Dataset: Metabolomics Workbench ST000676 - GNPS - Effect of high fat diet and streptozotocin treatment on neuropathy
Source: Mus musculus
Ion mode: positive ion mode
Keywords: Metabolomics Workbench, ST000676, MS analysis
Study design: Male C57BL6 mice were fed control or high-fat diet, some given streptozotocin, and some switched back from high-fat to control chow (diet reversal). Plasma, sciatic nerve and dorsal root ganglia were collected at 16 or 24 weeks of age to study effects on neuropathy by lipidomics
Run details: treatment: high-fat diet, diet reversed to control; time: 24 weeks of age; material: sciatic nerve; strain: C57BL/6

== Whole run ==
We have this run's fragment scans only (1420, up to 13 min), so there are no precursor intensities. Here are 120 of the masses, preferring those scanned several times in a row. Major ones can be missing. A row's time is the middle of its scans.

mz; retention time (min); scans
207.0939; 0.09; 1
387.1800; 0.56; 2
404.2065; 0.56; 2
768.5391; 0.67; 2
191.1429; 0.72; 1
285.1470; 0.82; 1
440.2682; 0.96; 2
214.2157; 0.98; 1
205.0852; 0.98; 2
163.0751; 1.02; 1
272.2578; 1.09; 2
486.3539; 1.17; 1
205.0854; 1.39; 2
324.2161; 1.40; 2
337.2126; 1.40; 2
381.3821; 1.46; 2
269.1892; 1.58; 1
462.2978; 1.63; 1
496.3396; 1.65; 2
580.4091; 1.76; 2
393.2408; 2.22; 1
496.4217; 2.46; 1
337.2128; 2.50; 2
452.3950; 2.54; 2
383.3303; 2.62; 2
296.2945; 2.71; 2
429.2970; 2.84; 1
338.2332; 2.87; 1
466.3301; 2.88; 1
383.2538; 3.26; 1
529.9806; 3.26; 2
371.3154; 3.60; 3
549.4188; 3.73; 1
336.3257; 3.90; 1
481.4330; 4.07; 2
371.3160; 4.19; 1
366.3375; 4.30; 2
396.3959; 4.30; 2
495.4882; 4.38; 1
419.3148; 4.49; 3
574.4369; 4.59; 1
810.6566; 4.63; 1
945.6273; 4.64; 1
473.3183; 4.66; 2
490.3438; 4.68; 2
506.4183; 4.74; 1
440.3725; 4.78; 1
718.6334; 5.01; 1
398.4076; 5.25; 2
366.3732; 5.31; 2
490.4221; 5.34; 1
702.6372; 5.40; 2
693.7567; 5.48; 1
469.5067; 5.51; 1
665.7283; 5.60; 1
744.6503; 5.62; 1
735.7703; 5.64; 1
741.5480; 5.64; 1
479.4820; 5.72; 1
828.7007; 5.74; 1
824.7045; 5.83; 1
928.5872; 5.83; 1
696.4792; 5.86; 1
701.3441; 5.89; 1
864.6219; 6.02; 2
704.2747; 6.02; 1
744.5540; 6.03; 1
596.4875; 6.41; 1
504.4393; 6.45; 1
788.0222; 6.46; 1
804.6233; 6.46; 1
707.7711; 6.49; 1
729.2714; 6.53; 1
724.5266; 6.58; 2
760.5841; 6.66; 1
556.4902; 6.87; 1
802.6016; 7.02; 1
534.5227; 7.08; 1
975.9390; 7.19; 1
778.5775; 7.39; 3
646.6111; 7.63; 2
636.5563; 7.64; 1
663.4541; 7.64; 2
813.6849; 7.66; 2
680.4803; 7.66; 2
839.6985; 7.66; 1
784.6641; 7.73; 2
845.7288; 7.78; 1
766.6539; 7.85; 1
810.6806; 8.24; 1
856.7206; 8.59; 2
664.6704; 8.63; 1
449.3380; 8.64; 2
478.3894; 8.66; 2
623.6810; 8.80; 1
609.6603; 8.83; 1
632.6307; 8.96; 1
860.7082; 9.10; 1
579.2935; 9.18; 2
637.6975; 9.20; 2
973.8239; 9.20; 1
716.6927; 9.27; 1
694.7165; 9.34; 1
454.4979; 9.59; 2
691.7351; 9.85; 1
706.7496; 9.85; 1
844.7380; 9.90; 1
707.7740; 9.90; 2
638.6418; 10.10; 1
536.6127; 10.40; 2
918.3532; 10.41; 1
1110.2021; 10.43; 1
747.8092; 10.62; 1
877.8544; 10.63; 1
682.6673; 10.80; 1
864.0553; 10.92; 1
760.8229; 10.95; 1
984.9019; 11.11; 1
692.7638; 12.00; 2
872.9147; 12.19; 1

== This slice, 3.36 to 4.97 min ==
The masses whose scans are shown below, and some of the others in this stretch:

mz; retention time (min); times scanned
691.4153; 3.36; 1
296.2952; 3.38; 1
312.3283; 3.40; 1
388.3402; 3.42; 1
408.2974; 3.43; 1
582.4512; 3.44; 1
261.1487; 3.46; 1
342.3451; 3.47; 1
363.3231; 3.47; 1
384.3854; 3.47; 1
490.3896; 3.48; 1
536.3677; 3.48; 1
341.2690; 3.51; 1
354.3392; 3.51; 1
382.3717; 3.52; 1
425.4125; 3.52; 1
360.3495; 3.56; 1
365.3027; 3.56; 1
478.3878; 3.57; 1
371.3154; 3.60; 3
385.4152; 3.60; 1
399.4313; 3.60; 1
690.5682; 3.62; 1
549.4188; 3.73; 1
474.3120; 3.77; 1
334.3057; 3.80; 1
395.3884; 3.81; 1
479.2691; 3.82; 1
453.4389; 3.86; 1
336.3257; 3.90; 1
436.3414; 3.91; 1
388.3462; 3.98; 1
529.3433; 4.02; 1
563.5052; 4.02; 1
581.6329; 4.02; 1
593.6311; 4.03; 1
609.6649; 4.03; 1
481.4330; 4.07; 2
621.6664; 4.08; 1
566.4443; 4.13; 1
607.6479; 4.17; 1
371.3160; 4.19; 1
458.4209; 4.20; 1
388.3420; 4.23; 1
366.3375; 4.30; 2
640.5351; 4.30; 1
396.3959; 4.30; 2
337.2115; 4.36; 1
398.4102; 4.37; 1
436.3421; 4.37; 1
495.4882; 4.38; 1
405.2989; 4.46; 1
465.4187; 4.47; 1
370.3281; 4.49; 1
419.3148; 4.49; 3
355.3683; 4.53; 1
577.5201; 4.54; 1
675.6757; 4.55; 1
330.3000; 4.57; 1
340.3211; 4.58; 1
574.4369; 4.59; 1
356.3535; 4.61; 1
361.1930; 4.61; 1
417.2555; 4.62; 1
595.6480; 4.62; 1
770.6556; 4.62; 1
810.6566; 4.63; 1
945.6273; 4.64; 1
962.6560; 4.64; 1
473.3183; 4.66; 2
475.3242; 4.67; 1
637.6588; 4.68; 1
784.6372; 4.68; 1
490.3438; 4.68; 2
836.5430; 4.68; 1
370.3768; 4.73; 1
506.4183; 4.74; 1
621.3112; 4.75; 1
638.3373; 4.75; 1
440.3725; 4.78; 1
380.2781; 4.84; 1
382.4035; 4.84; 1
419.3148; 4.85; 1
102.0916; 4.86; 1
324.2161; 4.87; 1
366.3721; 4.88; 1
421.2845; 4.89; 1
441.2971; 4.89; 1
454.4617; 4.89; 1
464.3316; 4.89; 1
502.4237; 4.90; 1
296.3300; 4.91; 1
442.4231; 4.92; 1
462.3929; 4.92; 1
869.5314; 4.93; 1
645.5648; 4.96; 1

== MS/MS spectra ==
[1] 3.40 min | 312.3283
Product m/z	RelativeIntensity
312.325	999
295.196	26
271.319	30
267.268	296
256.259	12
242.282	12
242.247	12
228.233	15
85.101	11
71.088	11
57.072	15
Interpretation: Ion formula C20H42NO+; adduct and structure open.

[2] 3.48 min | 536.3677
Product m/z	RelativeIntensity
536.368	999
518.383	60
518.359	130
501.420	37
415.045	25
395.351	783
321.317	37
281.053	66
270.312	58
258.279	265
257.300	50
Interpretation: Fragments are those of a lysophosphatidylethanolamine. Mass fits LPE 22:1, C27H54NO7P, as [M+H]+. Double-bond position and branching are not determined.

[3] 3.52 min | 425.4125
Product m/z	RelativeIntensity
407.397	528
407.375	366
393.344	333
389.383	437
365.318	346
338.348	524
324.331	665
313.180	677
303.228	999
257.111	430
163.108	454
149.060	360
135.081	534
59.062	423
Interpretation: Not annotated.

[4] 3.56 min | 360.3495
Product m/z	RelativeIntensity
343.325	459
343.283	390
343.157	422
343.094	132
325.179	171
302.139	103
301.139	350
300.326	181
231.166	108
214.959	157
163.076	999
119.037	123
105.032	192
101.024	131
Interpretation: Mass differences fit NH3 to 343.325. Low-mass fragments fit 101.024 C4H5O3+.

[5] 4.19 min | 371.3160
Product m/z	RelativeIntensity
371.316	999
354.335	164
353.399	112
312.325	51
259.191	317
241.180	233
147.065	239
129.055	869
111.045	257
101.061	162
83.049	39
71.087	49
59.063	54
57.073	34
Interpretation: Fragment formulas: 259.191 C14H27O4+, 129.055 C6H9O3+, 111.045 C6H7O2+. Tentatively Di(2-ethylhexyl) adipate, CCCCC(CC)COC(=O)CCCCC(=O)OCC(CC)CCCC (C22H42O4, [M+H]+). Likely class: Fatty Acyls.
Candidates for C22H42O4 [M+H]+, with the chance of each:
- Di(2-ethylhexyl) adipate, CCCCC(CC)COC(=O)CCCCC(=O)OCC(CC)CCCC 0.57
- Dioctyl adipate, CCCCCCCCOC(=O)CCCCC(=O)OCCCCCCCC 0.12
- bis(6-methylheptyl) hexanedioate, CC(C)CCCCCOC(=O)CCCCC(=O)OCCCCCC(C)C 0.04
- something else 0.27

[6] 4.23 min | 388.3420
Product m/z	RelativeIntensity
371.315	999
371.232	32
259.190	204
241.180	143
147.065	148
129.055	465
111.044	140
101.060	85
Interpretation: Comes out with scan 5, and together they fit one molecule, C22H42O4, as [M+H]+ there and [M+NH4]+ here. So this ion is probably C22H46NO4+.

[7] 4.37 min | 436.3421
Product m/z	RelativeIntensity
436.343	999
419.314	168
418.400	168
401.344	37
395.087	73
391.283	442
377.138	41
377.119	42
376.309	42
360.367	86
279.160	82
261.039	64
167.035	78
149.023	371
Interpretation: Ion formula C26H46NO4+; adduct and structure open. Likely class: Benzene and substituted derivatives.
Candidates for C26H42O4 [M+NH4]+, with the chance of each:
- Dinonyl phthalate, CCCCCCCCCOC(=O)c1ccccc1C(=O)OCCCCCCCCC 0.08
- bis(2-ethylheptyl) benzene-1,2-dicarboxylate, CCCCCC(CC)COC(=O)c1ccccc1C(=O)OCC(CC)CCCCC 0.05
- Octyl decyl phthalate, CCCCCCCCCCOC(=O)c1ccccc1C(=O)OCCCCCCCC 0.04
- 2-octadecoxycarbonylbenzoic acid, CCCCCCCCCCCCCCCCCCOC(=O)c1ccccc1C(=O)O 0.04
- something else 0.79

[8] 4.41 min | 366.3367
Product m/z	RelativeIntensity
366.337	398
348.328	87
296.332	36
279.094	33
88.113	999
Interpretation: Ion formula C23H44NO2+; adduct and structure open.
Candidates for C23H43NO2 [M+H]+, with the chance of each:
- N-pentyl-11-[(2S,3R)-3-pentyloxiran-2-yl]undec-9-enamide, CCCCCNC(=O)CCCCCCCC=CCC1OC1CCCCC 0.25
- something else 0.75

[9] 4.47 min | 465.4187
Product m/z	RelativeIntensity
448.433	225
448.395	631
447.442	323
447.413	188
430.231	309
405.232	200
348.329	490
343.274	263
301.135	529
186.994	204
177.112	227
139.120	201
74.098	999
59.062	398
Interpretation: Mass differences fit NH3 to 448.395.

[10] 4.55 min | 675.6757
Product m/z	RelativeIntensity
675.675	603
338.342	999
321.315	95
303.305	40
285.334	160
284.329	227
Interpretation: Assigned product ions: 338.342 C22H44NO+, 321.315 C22H41O+, 284.329 C19H42N+. Ion formula C44H87N2O2+; adduct and structure open.

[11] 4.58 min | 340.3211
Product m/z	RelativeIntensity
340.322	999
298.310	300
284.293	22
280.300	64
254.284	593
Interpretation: Assigned product ions: 298.310 C19H40NO+, 254.284 C17H36N+. Ion formula probably C21H42NO2+.

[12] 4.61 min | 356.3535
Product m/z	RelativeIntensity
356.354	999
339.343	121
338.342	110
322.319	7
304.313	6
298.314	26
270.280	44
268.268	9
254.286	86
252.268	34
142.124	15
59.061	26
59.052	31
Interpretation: Peaks explained: 338.342 C22H44NO+, 270.280 C17H36NO+, 252.268 C17H34N+. Ion formula probably C22H46NO2+.

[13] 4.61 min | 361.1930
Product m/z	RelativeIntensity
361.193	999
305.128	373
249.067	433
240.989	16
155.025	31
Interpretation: Assigned product ions: 305.128 C17H22O3P+, 249.067 C13H14O3P+. C21H30O3P+; most likely C21H29O3P as [M+H]+. No structure assigned.

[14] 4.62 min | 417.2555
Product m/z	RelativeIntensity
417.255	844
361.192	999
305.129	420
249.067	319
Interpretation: Fragments: 361.192 C21H30O3P+, 305.129 C17H22O3P+, 249.067 C13H14O3P+. C25H38O3P+; most likely C25H37O3P as [M+H]+. No structure assigned. Likely class: Benzene and substituted derivatives.
Candidates for C25H37O3P [M+H]+, with the chance of each:
- CC(C)(C)c1ccc(OP(C)(=O)Oc2ccc(C(C)(C)C)cc2C(C)(C)C)cc1 (in silico) 0.08
- Cc1ccc(OP(O)Oc2ccc(C(C)(C)C)cc2C(C)(C)C)c(C(C)(C)C)c1 0.05
- Cc1cc(C(C)(C)C)ccc1OP(O)Oc1ccc(C(C)(C)C)cc1C(C)(C)C 0.04
- something else 0.83

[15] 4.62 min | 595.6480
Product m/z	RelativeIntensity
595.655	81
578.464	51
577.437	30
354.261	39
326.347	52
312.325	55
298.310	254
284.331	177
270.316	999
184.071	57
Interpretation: Formula candidates: C39H83N2O+ 0.37.

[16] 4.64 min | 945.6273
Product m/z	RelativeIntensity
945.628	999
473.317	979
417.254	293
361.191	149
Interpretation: Ion formula probably C58H91O6P2+.

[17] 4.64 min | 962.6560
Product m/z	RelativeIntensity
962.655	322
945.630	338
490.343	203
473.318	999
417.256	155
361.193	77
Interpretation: Ion formula probably C58H94NO6P2+. Likely class: Benzene and substituted derivatives. This ion alone may not settle the call.

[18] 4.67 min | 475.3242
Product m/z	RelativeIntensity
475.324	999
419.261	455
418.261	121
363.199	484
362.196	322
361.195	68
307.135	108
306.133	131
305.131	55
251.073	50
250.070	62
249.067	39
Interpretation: Ion formula probably C29H46O3P+. The selected precursor is its M+2 isotope peak.

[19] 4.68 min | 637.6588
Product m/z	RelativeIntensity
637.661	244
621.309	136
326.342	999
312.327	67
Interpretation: Formula candidates: C41H85N2O2+ 0.34.

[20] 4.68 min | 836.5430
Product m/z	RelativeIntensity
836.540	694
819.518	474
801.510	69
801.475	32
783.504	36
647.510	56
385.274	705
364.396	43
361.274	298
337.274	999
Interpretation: Fragment formulas: 819.518 C46H76O10P+, 361.274 C23H37O3+, 337.274 C21H37O3+. C46H79NO10P+; most likely C46H75O10P as [M+NH4]+. No structure assigned.

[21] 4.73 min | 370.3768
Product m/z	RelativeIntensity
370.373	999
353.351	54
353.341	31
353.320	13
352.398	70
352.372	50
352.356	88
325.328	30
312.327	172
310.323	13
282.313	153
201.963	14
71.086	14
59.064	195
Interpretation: Mass differences fit NH3 to 353.351. Low-mass fragments fit 71.086 C5H11+.

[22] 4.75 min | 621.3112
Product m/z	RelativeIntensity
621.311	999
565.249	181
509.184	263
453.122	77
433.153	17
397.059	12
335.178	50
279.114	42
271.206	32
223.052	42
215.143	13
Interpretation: Fragments: 565.249 C29H43O7P2+, 509.184 C25H35O7P2+. C33H51O7P2+; most likely C33H50O7P2 as [M+H]+. No structure assigned.

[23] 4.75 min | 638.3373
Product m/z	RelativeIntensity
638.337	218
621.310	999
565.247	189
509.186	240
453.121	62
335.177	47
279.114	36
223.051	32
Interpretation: Appears at about the same time as scan 22, and the two masses fit one molecule, C33H50O7P2, as [M+H]+ there and [M+NH4]+ here. So this ion is probably C33H54NO7P2+.
Candidates for C33H50O7P2 [M+NH4]+, with the chance of each:
- CC(C)(C)c1ccc(OP2OCC3(CO2)COP(=O)(Oc2ccc(C(C)(C)C)cc2C(C)(C)C)OC3)c(C(C)(C)C)c1 0.39
- something else 0.61

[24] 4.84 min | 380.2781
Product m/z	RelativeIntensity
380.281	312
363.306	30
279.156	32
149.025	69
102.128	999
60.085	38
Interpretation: Formula candidates: C22H38NO4+ 0.62. Low-mass fragments fit 102.128 C6H16N+.

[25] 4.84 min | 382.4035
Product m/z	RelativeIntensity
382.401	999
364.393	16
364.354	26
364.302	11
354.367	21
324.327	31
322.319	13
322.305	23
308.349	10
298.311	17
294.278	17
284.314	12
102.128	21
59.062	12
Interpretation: Mass differences fit H2O to 364.393. Low-mass fragments fit 102.128 C6H16N+.

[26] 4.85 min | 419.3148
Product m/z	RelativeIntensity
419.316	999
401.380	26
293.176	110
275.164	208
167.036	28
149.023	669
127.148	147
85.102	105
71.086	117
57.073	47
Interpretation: Assigned ions: 275.164 C17H23O3+, 149.023 C8H5O3+. Ion formula C26H43O4+; adduct and structure open. Likely class: Benzene and substituted derivatives.

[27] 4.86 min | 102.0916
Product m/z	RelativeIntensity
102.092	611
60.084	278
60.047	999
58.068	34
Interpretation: Ion formula probably C5H12NO+.

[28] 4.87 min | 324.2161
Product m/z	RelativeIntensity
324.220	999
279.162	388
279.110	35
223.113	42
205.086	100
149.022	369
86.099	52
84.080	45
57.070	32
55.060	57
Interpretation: Ion formula C18H30NO4+; adduct and structure open. A better scan would help confirm this.

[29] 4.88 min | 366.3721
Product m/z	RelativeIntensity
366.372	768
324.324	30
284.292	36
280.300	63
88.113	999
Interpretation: Fragment formulas: 280.300 C19H38N+, 88.113 C5H14N+. [M+H]+ of C24H47NO; a weak lead is N-pentylnonadec-9-enamide, CCCCCCCCCC=CCCCCCCCC(=O)NCCCCC or something close to it.
Candidates for C24H47NO [M+H]+, with the chance of each:
- N-pentylnonadec-9-enamide, CCCCCCCCCC=CCCCCCCCC(=O)NCCCCC 0.16
- something else 0.84

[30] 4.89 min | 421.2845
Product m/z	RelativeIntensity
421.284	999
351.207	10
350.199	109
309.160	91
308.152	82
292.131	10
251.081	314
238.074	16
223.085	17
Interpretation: Assigned product ions: 309.160 C19H21N2O2+, 251.081 C15H11N2O2+. C27H37N2O2+; most likely C27H36N2O2 as [M+H]+. No structure assigned. Likely class: Anthracenes.
Candidates for C27H36N2O2 [M+H]+, with the chance of each:
- CCCCCCCCNc1ccc(NCCCCC)c2c1C(=O)c1ccccc1C2=O (in silico) 0.14
- 1-(2-ethylhexylamino)-4-(pentylamino)anthracene-9,10-dione, CCCCCNc1ccc(NCC(CC)CCCC)c2c1C(=O)c1ccccc1C2=O 0.06
- CCCCC(CC)CNc1ccc(NCCC(C)C)c2c1C(=O)c1ccccc1C2=O 0.04
- something else 0.76

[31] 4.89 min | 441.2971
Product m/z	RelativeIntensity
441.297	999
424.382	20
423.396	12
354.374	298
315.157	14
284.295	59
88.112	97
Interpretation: Ion formula C26H42NaO4+; adduct and structure open. This ion alone may not settle the call.

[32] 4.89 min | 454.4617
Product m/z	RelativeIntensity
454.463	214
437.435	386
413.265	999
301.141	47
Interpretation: Ion formula probably C29H60NO2+. Some main peaks are unassigned, so the spectrum may be mixed.

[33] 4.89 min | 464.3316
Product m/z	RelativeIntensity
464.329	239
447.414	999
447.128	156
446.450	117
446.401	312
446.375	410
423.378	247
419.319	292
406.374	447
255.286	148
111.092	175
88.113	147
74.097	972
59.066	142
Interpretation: Low-mass fragments fit 111.092 C6H11N2+, 74.097 C4H12N+.

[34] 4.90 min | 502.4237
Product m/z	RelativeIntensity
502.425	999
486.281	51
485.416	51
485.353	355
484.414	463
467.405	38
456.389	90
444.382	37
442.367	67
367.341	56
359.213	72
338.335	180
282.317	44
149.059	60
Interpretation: Fragment formulas: 484.414 C32H54NO2+, 442.367 C29H48NO2+, 149.059 C9H9O2+. Ion formula probably C32H56NO3+.

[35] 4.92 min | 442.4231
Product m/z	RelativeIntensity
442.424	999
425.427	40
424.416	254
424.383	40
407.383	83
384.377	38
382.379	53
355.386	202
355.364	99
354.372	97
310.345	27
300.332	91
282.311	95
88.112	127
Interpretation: Peaks explained: 424.416 C27H54NO2+, 354.372 C23H48NO+, 310.345 C21H44N+, 88.112 C5H14N+. Ion formula probably C27H56NO3+.

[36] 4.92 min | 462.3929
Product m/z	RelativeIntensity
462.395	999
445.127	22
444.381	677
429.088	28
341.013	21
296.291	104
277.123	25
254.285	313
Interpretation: Peaks explained: 444.381 C29H50NO2+, 254.285 C17H36N+. C29H52NO3+; most likely C29H51NO3 as [M+H]+. No structure assigned.

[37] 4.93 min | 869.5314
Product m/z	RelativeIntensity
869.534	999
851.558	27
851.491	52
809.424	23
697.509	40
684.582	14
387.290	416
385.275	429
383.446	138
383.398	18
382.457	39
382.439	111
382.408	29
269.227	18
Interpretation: Assigned product ions: 387.290 C25H39O3+, 385.275 C25H37O3+, 269.227 C20H29+. Ion formula probably C50H78O10P+.

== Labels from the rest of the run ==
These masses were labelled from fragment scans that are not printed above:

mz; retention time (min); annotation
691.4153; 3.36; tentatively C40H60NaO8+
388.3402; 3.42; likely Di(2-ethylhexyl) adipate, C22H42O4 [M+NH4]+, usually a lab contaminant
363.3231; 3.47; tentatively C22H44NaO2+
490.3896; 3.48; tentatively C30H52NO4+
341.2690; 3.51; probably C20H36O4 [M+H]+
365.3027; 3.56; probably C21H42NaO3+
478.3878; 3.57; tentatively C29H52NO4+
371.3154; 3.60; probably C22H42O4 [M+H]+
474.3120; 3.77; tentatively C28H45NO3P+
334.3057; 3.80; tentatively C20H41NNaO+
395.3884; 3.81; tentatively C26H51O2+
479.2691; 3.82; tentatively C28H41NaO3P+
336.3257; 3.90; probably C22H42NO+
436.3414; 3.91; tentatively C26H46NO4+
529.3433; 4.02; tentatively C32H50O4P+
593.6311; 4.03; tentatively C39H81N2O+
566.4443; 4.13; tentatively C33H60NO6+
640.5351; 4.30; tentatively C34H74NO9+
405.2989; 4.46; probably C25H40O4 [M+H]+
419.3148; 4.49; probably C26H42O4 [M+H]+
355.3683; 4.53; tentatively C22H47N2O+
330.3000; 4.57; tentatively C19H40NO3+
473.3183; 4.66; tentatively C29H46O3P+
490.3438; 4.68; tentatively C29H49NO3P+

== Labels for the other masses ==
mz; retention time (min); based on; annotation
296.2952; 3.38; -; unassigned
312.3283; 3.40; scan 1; C20H42NO+
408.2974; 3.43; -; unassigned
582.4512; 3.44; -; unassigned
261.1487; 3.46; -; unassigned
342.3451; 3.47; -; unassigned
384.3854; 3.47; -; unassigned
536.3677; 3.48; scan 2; LPE 22:1, C27H54NO7P [M+H]+
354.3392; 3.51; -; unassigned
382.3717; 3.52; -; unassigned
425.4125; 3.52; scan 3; unassigned
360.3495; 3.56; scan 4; unassigned
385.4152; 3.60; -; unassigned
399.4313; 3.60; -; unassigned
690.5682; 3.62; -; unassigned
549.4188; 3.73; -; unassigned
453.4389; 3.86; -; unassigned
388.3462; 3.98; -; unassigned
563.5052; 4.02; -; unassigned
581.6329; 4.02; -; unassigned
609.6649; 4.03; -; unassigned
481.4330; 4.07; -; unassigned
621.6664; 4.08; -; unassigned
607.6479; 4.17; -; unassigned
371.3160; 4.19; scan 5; tentatively Di(2-ethylhexyl) adipate, C22H42O4 [M+H]+, usually a lab contaminant
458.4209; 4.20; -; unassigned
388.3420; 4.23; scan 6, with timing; probably [M+NH4]+ of the molecule that gives 371.3160 (tentatively Di(2-ethylhexyl) adipate), usually a lab contaminant
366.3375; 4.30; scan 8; C23H44NO2+
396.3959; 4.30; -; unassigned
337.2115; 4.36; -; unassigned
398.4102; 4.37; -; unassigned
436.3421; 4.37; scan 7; C26H46NO4+
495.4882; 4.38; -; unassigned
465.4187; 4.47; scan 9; unassigned
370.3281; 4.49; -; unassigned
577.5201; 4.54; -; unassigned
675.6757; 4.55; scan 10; C44H87N2O2+
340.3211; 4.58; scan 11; tentatively C21H42NO2+
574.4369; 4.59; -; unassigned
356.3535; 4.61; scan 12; tentatively C22H46NO2+
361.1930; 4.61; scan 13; probably C21H29O3P [M+H]+
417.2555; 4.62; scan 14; probably C25H37O3P [M+H]+
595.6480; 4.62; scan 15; unassigned
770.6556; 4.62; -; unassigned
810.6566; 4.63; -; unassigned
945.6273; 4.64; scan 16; tentatively C58H91O6P2+
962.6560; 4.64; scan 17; tentatively C58H94NO6P2+
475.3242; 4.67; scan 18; perhaps an isotope peak of C29H46O3P+
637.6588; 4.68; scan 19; unassigned
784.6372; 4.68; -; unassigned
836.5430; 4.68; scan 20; probably C46H75O10P [M+NH4]+
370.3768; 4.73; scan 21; unassigned
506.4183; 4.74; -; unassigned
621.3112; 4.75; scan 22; probably C33H50O7P2 [M+H]+
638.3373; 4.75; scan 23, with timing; probably [M+NH4]+ of the molecule that gives 621.3112 (C33H50O7P2)
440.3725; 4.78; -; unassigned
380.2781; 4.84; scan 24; unassigned
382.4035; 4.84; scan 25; unassigned
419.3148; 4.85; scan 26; C26H43O4+
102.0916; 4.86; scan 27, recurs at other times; tentatively C5H12NO+ (perhaps background, or a peak's tail)
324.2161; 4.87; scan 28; probably C18H30NO4+
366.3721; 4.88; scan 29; tentatively N-pentylnonadec-9-enamide or an isomer, C24H47NO [M+H]+
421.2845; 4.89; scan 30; probably C27H36N2O2 [M+H]+
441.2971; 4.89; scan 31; probably C26H42NaO4+
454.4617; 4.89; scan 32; tentatively C29H60NO2+ (the spectrum may be mixed)
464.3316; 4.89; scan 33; unassigned
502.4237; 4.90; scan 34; tentatively C32H56NO3+
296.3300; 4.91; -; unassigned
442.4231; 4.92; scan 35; tentatively C27H56NO3+
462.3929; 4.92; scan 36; probably C29H51NO3 [M+H]+
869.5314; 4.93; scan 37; tentatively C50H78O10P+
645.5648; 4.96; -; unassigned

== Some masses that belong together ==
- At 4.19 min, 2 masses probably come from one molecule, tentatively Di(2-ethylhexyl) adipate (C22H42O4), usually a lab contaminant: 371.3160 [M+H]+ and 388.3420 [M+NH4]+.
- At 4.75 min, 2 masses probably come from one molecule, C33H50O7P2: 621.3112 [M+H]+ and 638.3373 [M+NH4]+.